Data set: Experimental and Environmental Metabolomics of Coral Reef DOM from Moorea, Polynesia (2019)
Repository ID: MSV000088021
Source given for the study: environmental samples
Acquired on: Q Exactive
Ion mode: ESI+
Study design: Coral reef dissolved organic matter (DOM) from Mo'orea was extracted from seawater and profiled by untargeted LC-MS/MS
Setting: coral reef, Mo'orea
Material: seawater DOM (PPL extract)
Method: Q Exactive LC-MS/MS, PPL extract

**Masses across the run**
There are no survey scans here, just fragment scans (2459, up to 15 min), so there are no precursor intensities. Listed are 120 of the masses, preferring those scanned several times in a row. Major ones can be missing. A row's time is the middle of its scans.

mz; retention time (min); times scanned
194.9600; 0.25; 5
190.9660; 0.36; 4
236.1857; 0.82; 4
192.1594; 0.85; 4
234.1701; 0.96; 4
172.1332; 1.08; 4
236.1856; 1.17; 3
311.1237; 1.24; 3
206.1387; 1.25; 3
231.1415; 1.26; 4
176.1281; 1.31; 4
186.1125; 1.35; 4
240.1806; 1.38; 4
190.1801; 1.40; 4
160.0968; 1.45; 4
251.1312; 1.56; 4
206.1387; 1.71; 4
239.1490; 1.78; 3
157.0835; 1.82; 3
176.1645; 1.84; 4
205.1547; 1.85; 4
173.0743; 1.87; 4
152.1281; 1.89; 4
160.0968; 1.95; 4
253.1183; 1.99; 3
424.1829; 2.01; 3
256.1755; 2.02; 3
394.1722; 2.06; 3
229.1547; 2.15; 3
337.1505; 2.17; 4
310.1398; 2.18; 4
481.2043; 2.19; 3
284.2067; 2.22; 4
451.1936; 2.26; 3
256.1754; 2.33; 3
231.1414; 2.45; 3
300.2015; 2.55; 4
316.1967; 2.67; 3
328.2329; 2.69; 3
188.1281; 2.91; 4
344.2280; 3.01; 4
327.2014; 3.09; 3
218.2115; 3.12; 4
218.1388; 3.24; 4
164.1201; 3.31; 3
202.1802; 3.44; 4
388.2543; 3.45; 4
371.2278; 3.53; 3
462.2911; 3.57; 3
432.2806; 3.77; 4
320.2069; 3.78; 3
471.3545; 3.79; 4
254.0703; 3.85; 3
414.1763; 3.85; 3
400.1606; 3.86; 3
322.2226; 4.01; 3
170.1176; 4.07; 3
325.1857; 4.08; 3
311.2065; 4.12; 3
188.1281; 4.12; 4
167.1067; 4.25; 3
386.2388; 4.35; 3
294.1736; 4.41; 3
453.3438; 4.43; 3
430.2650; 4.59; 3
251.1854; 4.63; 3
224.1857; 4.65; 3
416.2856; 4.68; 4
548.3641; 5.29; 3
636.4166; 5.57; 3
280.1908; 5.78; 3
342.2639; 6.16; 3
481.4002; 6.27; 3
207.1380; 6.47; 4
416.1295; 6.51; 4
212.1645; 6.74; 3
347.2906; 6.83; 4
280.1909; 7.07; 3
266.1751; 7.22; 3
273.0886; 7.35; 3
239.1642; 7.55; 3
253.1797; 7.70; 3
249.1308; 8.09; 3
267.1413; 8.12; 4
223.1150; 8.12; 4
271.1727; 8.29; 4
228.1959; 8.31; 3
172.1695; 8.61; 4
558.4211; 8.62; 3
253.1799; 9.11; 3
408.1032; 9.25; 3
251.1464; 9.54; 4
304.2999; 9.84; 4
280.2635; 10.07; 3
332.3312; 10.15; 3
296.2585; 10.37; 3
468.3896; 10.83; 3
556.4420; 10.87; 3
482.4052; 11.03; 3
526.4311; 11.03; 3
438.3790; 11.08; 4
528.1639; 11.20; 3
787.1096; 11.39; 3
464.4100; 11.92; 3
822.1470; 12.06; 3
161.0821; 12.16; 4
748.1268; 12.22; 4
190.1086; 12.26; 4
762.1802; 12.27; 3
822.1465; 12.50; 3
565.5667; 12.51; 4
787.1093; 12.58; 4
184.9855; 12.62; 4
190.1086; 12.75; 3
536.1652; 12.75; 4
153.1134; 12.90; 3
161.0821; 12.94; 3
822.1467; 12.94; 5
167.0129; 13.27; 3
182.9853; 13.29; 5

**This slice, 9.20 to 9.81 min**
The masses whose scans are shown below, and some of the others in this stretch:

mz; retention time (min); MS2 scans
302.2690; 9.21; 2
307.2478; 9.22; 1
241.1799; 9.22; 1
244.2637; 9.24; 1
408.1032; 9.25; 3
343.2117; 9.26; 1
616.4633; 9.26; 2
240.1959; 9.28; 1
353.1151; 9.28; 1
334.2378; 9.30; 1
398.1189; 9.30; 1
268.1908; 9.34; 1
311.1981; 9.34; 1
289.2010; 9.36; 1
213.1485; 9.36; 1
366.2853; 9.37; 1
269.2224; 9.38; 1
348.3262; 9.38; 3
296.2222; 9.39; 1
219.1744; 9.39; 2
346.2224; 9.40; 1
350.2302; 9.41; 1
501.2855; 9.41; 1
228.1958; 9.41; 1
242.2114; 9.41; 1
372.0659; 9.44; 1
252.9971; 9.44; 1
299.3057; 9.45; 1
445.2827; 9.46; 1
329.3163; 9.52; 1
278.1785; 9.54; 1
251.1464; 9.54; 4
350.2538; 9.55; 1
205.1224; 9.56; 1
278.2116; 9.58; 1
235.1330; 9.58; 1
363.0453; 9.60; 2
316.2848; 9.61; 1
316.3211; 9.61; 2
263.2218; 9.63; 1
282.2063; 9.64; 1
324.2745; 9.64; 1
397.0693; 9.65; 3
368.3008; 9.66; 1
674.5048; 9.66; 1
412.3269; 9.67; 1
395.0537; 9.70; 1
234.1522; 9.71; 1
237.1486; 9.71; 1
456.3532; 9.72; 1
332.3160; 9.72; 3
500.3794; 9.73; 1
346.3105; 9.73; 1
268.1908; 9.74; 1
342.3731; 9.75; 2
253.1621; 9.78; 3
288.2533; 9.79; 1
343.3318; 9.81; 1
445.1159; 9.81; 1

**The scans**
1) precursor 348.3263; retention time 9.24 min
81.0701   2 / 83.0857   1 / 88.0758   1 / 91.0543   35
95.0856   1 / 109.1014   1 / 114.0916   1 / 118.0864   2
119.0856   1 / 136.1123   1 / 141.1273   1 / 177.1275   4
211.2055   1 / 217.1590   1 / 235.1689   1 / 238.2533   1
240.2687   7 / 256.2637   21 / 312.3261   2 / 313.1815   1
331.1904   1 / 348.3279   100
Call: Composition C23H42NO+; not identified further. Class: Benzene and substituted derivatives.
Peak assignments: 81.0701 C6H9+; 91.0543 C7H7+; 141.1273 C9H17O+; 177.1275 C12H17O+; 240.2687 C16H34N+; 256.2637 C16H34NO+ loss of C7H8; 348.3279 C23H42NO+ precursor

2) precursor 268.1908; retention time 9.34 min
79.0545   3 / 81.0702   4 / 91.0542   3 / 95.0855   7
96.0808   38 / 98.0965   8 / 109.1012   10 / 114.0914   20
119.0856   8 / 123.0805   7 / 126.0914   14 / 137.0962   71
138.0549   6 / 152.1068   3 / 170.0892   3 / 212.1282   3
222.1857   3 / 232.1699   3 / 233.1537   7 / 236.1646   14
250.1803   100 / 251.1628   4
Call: Composition C15H26NO3+; not identified further.
Peak assignments: 95.0855 C7H11+; 96.0808 C6H10N+; 98.0965 C6H12N+; 109.1012 C8H13+; 114.0914 C6H12NO+; 119.0856 C9H11+; 123.0805 C8H11O+; 126.0914 C7H12NO+; 137.0962 C9H13O+; 138.0549 C7H8NO2+; 233.1537 C15H21O2+ loss of H2O + NH3; 236.1646 C14H22NO2+ loss of CH4O; 250.1803 C15H24NO2+ loss of H2O
Candidates for C15H25NO3 [M+H]+, with the chance of each: 2-[1-[(2-oxoazepan-1-yl)methyl]cyclohexyl]acetic acid, O=C(O)CC1(CN2CCCCCC2=O)CCCCC1 0.25; other 0.75

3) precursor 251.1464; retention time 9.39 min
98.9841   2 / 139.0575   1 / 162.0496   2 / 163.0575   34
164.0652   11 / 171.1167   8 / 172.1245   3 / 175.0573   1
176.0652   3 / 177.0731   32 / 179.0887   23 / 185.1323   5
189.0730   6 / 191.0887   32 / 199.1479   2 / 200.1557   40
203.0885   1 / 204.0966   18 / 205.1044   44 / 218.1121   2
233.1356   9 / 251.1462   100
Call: Best ion formula, uncertain: C15H23OS+.
Peak assignments: 163.0575 C10H11S+ loss of C5H12O; 164.0652 C10H12S+•; 171.1167 C13H15+; 177.0731 C11H13S+ loss of C4H10O; 179.0887 C11H15S+ loss of C4H8O; 185.1323 C14H17+; 189.0730 C12H13S+; 191.0887 C12H15S+ loss of C3H8O; 199.1479 C15H19+; 200.1557 C15H20+•; 204.0966 C13H16S+•; 205.1044 C13H17S+ loss of C2H6O; 233.1356 C15H21S+ loss of H2O; 251.1462 C15H23OS+ precursor

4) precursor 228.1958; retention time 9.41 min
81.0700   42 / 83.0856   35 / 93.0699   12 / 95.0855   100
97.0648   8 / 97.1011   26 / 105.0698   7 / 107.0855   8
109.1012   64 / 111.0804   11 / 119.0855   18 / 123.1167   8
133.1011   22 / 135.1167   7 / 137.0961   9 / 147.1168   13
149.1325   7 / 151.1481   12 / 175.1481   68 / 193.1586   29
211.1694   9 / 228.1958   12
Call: Composition C13H26NO2+; not identified further. Class: Fatty Acyls.
Peak assignments: 81.0700 C6H9+; 83.0856 C6H11+; 93.0699 C7H9+; 95.0855 C7H11+; 97.0648 C6H9O+; 97.1011 C7H13+; 105.0698 C8H9+; 107.0855 C8H11+; 109.1012 C8H13+; 111.0804 C7H11O+; 119.0855 C9H11+; 123.1167 C9H15+; 133.1011 C10H13+; 135.1167 C10H15+; 147.1168 C11H15+; 149.1325 C11H17+; 151.1481 C11H19+ loss of C2H7NO2; 175.1481 C13H19+ loss of 2 H2O + NH3; 193.1586 C13H21O+ loss of H2O + NH3; 211.1694 C13H23O2+ loss of NH3; 228.1958 C13H26NO2+ precursor

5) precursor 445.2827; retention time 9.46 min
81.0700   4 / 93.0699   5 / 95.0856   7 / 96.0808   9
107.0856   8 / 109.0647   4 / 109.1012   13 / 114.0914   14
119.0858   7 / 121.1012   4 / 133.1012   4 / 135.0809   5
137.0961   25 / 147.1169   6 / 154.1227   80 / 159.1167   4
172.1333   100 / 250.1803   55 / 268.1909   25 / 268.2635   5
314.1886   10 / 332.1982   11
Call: Ranked ion formulas (unconfirmed): C22H42N2O5P+, score 0.60. Top candidate: [M+H]+ of C22H41N2O5P. Assuming C22H42N2O5P+: assigned product ions: 332.1982 C16H31NO4P+, 314.1886 C16H29NO3P+, 268.2635 C17H34NO+, 250.1803 C15H24NO2+, 172.1333 C9H18NO2+, 154.1227 C9H16NO+, 147.1169 C11H15+, 137.0961 C9H13O+, 135.0809 C9H11O+, 121.1012 C9H13+, 119.0858 C9H11+, 114.0914 C6H12NO+, 109.1012 C8H13+, 109.0647 C7H9O+, 107.0856 C8H11+, 96.0808 C6H10N+, 95.0856 C7H11+, 93.0699 C7H9+, 81.0700 C6H9+. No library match.

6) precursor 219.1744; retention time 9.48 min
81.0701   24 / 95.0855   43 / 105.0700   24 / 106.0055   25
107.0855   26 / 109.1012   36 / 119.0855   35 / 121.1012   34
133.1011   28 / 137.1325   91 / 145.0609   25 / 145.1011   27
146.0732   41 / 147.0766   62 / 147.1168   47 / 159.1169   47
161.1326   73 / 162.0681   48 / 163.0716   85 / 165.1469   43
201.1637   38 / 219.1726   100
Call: Composition C15H23O+; not identified further.
Peak assignments: 81.0701 C6H9+; 95.0855 C7H11+; 105.0700 C8H9+; 107.0855 C8H11+; 109.1012 C8H13+; 119.0855 C9H11+; 121.1012 C9H13+ loss of C6H10O; 133.1011 C10H13+ loss of C5H10O; 137.1325 C10H17+ loss of C5H6O; 145.1011 C11H13+ loss of C4H10O; 147.1168 C11H15+ loss of C4H8O; 159.1169 C12H15+ loss of C3H8O; 161.1326 C12H17+ loss of C3H6O; 201.1637 C15H21+ loss of H2O; 219.1726 C15H23O+ precursor

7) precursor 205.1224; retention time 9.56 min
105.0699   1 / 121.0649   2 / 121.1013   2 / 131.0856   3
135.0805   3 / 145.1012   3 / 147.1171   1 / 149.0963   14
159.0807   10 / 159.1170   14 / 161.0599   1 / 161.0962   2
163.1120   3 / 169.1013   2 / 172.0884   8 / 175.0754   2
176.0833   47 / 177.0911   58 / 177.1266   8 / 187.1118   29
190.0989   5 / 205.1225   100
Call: Composition C13H17O2+; not identified further.
Peak assignments: 131.0856 C10H11+ loss of C3H6O2; 135.0805 C9H11O+ loss of C4H6O; 145.1012 C11H13+ loss of C2H4O2; 149.0963 C10H13O+ loss of C3H4O; 159.0807 C11H11O+ loss of C2H6O; 159.1170 C12H15+ loss of CH2O2; 163.1120 C11H15O+ loss of C2H2O; 172.0884 C12H12O+•; 175.0754 C11H11O2+ loss of C2H6; 176.0833 C11H12O2+•; 177.0911 C11H13O2+ loss of C2H4; 177.1266 C12H17O+ loss of CO; 187.1118 C13H15O+ loss of H2O; 205.1225 C13H17O2+ precursor

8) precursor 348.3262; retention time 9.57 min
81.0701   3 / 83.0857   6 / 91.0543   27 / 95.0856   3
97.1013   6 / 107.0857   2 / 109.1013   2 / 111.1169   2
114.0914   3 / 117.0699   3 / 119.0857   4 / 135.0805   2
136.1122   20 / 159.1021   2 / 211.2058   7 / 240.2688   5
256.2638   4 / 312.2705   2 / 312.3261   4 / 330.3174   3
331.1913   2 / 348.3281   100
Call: Composition C23H42NO+; not identified further. Class: Benzene and substituted derivatives.
Peak assignments: 81.0701 C6H9+; 83.0857 C6H11+; 91.0543 C7H7+; 95.0856 C7H11+; 97.1013 C7H13+; 107.0857 C8H11+; 109.1013 C8H13+; 111.1169 C8H15+; 114.0914 C6H12NO+; 117.0699 C9H9+; 119.0857 C9H11+; 135.0805 C9H11O+; 136.1122 C9H14N+; 211.2058 C14H27O+; 240.2688 C16H34N+; 256.2638 C16H34NO+ loss of C7H8; 348.3281 C23H42NO+ precursor

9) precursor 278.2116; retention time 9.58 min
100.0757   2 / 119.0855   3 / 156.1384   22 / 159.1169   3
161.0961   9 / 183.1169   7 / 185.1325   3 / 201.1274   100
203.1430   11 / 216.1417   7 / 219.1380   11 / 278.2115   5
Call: Composition C17H28NO2+; not identified further.
Peak assignments: 156.1384 C9H18NO+; 161.0961 C11H13O+; 183.1169 C14H15+; 201.1274 C14H17O+; 203.1430 C14H19O+ loss of C3H9NO; 219.1380 C14H19O2+ loss of C3H9N; 278.2115 C17H28NO2+ precursor

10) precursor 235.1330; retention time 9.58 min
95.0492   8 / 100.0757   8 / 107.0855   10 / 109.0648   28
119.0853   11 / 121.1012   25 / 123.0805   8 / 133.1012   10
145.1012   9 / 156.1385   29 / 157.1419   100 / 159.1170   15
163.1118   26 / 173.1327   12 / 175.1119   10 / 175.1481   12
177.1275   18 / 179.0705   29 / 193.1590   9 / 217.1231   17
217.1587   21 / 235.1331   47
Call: Composition C14H19O3+; not identified further.
Peak assignments: 95.0492 C6H7O+; 107.0855 C8H11+; 109.0648 C7H9O+; 119.0853 C9H11+; 121.1012 C9H13+; 123.0805 C8H11O+; 133.1012 C10H13+; 145.1012 C11H13+ loss of C3H6O3; 159.1170 C12H15+ loss of C2H4O3; 163.1118 C11H15O+ loss of C3H4O2; 173.1327 C13H17+ loss of CH2O3; 175.1119 C12H15O+ loss of C2H4O2; 177.1275 C12H17O+ loss of C2H2O2; 179.0705 C10H11O3+ loss of C4H8; 217.1231 C14H17O2+ loss of H2O; 235.1331 C14H19O3+ precursor

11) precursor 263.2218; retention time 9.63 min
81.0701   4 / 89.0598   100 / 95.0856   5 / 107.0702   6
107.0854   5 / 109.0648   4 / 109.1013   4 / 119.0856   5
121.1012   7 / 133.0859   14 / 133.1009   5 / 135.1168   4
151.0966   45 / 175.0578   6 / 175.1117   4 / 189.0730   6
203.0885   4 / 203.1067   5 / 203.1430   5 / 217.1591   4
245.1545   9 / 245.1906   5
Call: [M+H]+ of C14H30O4; a weak lead is 2-[2-(2-octoxyethoxy)ethoxy]ethanol, CCCCCCCCOCCOCCOCCO or something close to it. Class: Organooxygen compounds.
Peak assignments: 81.0701 C6H9+; 95.0856 C7H11+; 107.0702 C4H11O3+; 107.0854 C8H11+; 109.0648 C7H9O+; 119.0856 C9H11+; 121.1012 C9H13+; 133.1009 C10H13+; 135.1168 C10H15+; 151.0966 C6H15O4+
Candidates for C14H30O4 [M+H]+, with the chance of each: 2-[2-(2-octoxyethoxy)ethoxy]ethanol, CCCCCCCCOCCOCCOCCO 0.14; other 0.86

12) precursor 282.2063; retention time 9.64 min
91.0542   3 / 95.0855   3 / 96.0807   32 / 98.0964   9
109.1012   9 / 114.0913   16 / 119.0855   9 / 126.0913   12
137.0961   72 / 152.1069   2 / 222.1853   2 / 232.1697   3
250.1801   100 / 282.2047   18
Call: Composition C16H28NO3+; not identified further.
Peak assignments: 96.0807 C6H10N+; 98.0964 C6H12N+; 109.1012 C8H13+; 114.0913 C6H12NO+; 119.0855 C9H11+; 126.0913 C7H12NO+; 137.0961 C9H13O+; 250.1801 C15H24NO2+ loss of CH4O; 282.2047 C16H28NO3+ precursor

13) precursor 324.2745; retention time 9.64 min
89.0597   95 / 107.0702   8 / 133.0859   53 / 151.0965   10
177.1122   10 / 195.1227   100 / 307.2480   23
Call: Likely CCCCCCCCOCCOCCOCCOCCO (C16H34O5, [M+NH4]+). Class: Organooxygen compounds.
Peak assignments: 89.0597 C4H9O2+; 107.0702 C4H11O3+; 133.0859 C6H13O3+; 151.0965 C6H15O4+; 177.1122 C8H17O4+; 195.1227 C8H19O5+; 307.2480 C16H35O5+ loss of NH3
Candidates for C16H34O5 [M+NH4]+, with the chance of each: CCCCCCCCOCCOCCOCCOCCO 0.72; other 0.28

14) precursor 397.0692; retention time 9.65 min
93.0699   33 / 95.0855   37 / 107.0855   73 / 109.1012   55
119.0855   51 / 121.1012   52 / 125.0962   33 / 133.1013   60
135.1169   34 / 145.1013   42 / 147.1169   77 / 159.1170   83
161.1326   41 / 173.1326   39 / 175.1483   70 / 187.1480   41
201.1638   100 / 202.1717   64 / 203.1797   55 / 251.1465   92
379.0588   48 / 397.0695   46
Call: Mass differences fit H2O to 379.0588. Low-mass fragments fit 173.1326 C13H17+, 161.1326 C12H17+, 159.1170 C12H15+, 147.1169 C11H15+, 145.1013 C11H13+, 135.1169 C10H15+, 133.1013 C10H13+, 125.0962 C8H13O+, 121.1012 C9H13+, 119.0855 C9H11+, 109.1012 C8H13+, 107.0855 C8H11+, 95.0855 C7H11+, 93.0699 C7H9+. No confident formula. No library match.

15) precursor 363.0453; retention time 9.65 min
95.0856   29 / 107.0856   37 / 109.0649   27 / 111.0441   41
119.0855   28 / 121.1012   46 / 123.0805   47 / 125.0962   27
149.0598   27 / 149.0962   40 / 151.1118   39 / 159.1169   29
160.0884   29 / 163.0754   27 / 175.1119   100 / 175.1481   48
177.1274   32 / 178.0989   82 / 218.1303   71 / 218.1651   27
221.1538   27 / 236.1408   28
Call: Low-mass fragments fit 159.1169 C12H15+, 151.1118 C10H15O+, 149.0962 C10H13O+, 125.0962 C8H13O+, 123.0805 C8H11O+, 121.1012 C9H13+, 119.0855 C9H11+, 111.0441 C6H7O2+, 109.0649 C7H9O+, 107.0856 C8H11+, 95.0856 C7H11+. No confident formula. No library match.

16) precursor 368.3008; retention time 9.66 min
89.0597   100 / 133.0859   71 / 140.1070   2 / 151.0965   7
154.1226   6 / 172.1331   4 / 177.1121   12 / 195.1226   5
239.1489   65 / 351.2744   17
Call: Likely 3,6,9,12,15-Pentaoxatricosan-1-ol, CCCCCCCCOCCOCCOCCOCCOCCO (C18H38O6, [M+NH4]+). Class: Organooxygen compounds.
Peak assignments: 89.0597 C4H9O2+; 133.0859 C6H13O3+; 151.0965 C6H15O4+; 154.1226 C9H16NO+; 172.1331 C9H18NO2+; 177.1121 C8H17O4+; 195.1226 C8H19O5+; 239.1489 C10H23O6+; 351.2744 C18H39O6+ loss of NH3
Candidates for C18H38O6 [M+NH4]+, with the chance of each: 3,6,9,12,15-Pentaoxatricosan-1-ol, CCCCCCCCOCCOCCOCCOCCOCCO 0.71; other 0.29

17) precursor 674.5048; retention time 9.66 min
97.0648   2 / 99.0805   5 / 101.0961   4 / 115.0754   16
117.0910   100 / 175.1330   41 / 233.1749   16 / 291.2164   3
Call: Likely PPG (11), CC(O)COC(C)COC(C)COC(C)COC(C)COC(C)COC(C)COC(C)COC(C)COC(C)COC(C)CO (C33H68O12, [M+NH4]+). Class: Organooxygen compounds.
Peak assignments: 99.0805 C6H11O+; 101.0961 C6H13O+; 115.0754 C6H11O2+; 117.0910 C6H13O2+; 175.1330 C9H19O3+; 233.1749 C12H25O4+
Candidates for C33H68O12 [M+NH4]+, with the chance of each: PPG (11), CC(O)COC(C)COC(C)COC(C)COC(C)COC(C)COC(C)COC(C)COC(C)COC(C)COC(C)CO 0.71; other 0.29

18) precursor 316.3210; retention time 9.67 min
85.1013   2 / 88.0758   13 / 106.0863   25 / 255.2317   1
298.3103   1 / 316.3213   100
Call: Composition C19H42NO2+; not identified further.
Peak assignments: 85.1013 C6H13+; 298.3103 C19H40NO+ loss of H2O; 316.3213 C19H42NO2+ precursor

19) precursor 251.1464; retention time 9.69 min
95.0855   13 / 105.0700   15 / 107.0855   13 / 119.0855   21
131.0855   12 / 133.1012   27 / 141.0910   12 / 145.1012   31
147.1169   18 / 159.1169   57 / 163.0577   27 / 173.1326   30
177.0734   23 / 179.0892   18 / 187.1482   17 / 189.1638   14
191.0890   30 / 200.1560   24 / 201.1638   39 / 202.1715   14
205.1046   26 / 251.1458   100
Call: Best ion formula, uncertain: C15H23OS+.
Peak assignments: 95.0855 C7H11+; 105.0700 C8H9+; 107.0855 C8H11+; 119.0855 C9H11+; 131.0855 C10H11+; 133.1012 C10H13+; 145.1012 C11H13+; 147.1169 C11H15+; 159.1169 C12H15+ loss of C3H8OS; 163.0577 C10H11S+ loss of C5H12O; 173.1326 C13H17+ loss of C2H6OS; 177.0734 C11H13S+ loss of C4H10O; 179.0892 C11H15S+ loss of C4H8O; 187.1482 C14H19+ loss of CH4OS; 189.1638 C14H21+ loss of CH2OS; 191.0890 C12H15S+ loss of C3H8O; 200.1560 C15H20+•; 201.1638 C15H21+ loss of H2OS; 202.1715 C15H22+•; 205.1046 C13H17S+ loss of C2H6O; 251.1458 C15H23OS+ precursor

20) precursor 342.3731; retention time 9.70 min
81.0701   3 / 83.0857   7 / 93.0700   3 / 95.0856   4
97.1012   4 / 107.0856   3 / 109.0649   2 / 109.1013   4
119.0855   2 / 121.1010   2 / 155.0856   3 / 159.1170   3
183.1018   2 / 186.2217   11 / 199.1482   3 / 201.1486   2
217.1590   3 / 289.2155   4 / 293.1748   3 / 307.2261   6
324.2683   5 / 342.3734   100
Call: Composition C22H48NO+; not identified further. A better scan would help confirm this.

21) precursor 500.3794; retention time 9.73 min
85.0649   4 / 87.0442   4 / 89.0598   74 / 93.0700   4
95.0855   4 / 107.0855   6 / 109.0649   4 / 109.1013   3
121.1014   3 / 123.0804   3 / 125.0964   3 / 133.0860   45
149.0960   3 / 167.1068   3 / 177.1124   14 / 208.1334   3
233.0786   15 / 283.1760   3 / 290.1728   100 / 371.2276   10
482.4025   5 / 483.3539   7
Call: Best ion formula, uncertain: C24H54NO9+. This ion alone may not settle the call.
Peak assignments: 87.0442 C4H7O2+; 89.0598 C4H9O2+; 93.0700 C7H9+; 95.0855 C7H11+; 107.0855 C8H11+; 133.0860 C6H13O3+; 177.1124 C8H17O4+; 371.2276 C16H35O9+; 483.3539 C24H51O9+ loss of NH3

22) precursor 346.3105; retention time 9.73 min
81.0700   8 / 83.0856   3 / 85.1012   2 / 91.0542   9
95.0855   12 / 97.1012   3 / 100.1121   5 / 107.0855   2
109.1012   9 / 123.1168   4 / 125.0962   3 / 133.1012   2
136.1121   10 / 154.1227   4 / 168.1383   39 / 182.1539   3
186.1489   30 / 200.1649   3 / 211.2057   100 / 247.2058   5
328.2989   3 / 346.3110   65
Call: Likely formula C23H39NO ([M+H]+, ion C23H40NO+).
Peak assignments: 81.0700 C6H9+; 91.0542 C7H7+; 95.0855 C7H11+; 100.1121 C6H14N+; 109.1012 C8H13+; 136.1121 C9H14N+; 168.1383 C10H18NO+; 211.2057 C14H27O+; 247.2058 C17H27O+ loss of C6H13N; 346.3110 C23H40NO+ precursor

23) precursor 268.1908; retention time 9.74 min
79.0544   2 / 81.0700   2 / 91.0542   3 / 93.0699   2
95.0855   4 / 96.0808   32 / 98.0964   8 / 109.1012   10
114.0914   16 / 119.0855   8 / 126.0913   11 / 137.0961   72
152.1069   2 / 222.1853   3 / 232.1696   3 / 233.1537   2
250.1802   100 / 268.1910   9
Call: Composition C15H26NO3+; not identified further.
Peak assignments: 96.0808 C6H10N+; 98.0964 C6H12N+; 109.1012 C8H13+; 114.0914 C6H12NO+; 119.0855 C9H11+; 126.0913 C7H12NO+; 137.0961 C9H13O+; 250.1802 C15H24NO2+ loss of H2O; 268.1910 C15H26NO3+ precursor
Candidates for C15H25NO3 [M+H]+, with the chance of each: 2-[1-[(2-oxoazepan-1-yl)methyl]cyclohexyl]acetic acid, O=C(O)CC1(CN2CCCCCC2=O)CCCCC1 0.25; other 0.75

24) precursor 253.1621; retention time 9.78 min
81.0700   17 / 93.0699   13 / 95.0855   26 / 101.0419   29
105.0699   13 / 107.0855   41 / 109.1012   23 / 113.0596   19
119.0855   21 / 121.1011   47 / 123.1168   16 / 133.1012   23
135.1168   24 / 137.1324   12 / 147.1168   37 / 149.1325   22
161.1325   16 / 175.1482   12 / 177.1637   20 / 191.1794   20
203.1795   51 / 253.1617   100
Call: Best ion formula, uncertain: C15H25OS+.
Peak assignments: 81.0700 C6H9+; 93.0699 C7H9+; 95.0855 C7H11+; 101.0419 C5H9S+; 105.0699 C8H9+; 107.0855 C8H11+; 109.1012 C8H13+; 119.0855 C9H11+; 121.1011 C9H13+; 123.1168 C9H15+; 133.1012 C10H13+; 135.1168 C10H15+; 137.1324 C10H17+; 147.1168 C11H15+; 149.1325 C11H17+; 161.1325 C12H17+ loss of C3H8OS; 175.1482 C13H19+ loss of C2H6OS; 177.1637 C13H21+ loss of C2H4OS; 191.1794 C14H23+ loss of CH2OS; 203.1795 C15H23+ loss of H2OS; 253.1617 C15H25OS+ precursor

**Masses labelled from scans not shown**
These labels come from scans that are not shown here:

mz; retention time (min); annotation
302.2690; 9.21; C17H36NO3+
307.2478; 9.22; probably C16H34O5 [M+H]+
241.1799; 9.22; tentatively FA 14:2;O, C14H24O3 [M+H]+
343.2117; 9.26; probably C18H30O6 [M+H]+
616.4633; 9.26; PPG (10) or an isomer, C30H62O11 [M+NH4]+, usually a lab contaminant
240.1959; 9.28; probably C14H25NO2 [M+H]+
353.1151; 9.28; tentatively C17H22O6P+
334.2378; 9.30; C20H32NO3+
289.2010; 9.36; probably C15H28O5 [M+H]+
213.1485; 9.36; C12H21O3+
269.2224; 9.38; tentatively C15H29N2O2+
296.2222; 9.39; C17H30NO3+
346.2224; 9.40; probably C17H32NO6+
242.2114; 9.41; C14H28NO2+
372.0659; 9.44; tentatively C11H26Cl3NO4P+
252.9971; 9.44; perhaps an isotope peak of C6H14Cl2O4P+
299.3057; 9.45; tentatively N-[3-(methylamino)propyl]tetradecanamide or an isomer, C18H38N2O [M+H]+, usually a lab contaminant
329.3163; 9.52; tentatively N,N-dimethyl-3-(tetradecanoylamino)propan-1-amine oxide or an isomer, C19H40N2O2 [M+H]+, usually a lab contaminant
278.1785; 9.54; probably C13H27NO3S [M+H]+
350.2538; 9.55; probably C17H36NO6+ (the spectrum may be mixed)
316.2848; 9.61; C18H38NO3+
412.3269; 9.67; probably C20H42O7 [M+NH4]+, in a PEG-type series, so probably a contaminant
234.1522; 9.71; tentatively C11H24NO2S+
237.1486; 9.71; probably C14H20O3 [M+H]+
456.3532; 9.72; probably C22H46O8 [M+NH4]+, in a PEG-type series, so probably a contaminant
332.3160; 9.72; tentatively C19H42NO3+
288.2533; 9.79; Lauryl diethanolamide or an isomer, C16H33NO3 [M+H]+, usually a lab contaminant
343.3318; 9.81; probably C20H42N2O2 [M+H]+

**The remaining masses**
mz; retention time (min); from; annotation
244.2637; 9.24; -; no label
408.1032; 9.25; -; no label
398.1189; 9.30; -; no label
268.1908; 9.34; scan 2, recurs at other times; C15H26NO3+ (perhaps background, or a peak's tail)
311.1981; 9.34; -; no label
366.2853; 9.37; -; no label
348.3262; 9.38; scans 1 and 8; C23H42NO+
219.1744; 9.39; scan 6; C15H23O+
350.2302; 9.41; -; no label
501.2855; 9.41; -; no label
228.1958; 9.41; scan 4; C13H26NO2+
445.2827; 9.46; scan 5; no label
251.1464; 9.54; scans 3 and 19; tentatively C15H23OS+
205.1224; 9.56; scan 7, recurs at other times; C13H17O2+ (perhaps background, or a peak's tail)
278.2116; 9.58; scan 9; C17H28NO2+
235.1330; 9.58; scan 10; C14H19O3+
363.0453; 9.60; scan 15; no label
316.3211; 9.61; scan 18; C19H42NO2+
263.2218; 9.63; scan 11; tentatively 2-[2-(2-octoxyethoxy)ethoxy]ethanol or an isomer, C14H30O4 [M+H]+, usually a lab contaminant
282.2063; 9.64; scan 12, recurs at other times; C16H28NO3+ (perhaps background, or a peak's tail)
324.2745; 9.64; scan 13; likely CCCCCCCCOCCOCCOCCOCCO, C16H34O5 [M+NH4]+, usually a lab contaminant
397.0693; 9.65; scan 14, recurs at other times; no label (perhaps background, or a peak's tail)
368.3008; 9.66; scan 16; likely 3,6,9,12,15-Pentaoxatricosan-1-ol, C18H38O6 [M+NH4]+, usually a lab contaminant
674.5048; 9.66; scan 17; likely PPG (11), C33H68O12 [M+NH4]+, usually a lab contaminant
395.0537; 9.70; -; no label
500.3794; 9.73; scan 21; tentatively C24H54NO9+, in a PEG-type series, so probably a contaminant
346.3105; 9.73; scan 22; probably C23H39NO [M+H]+
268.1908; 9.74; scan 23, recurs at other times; C15H26NO3+ (perhaps background, or a peak's tail)
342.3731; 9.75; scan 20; probably C22H48NO+
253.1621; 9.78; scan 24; tentatively C15H25OS+
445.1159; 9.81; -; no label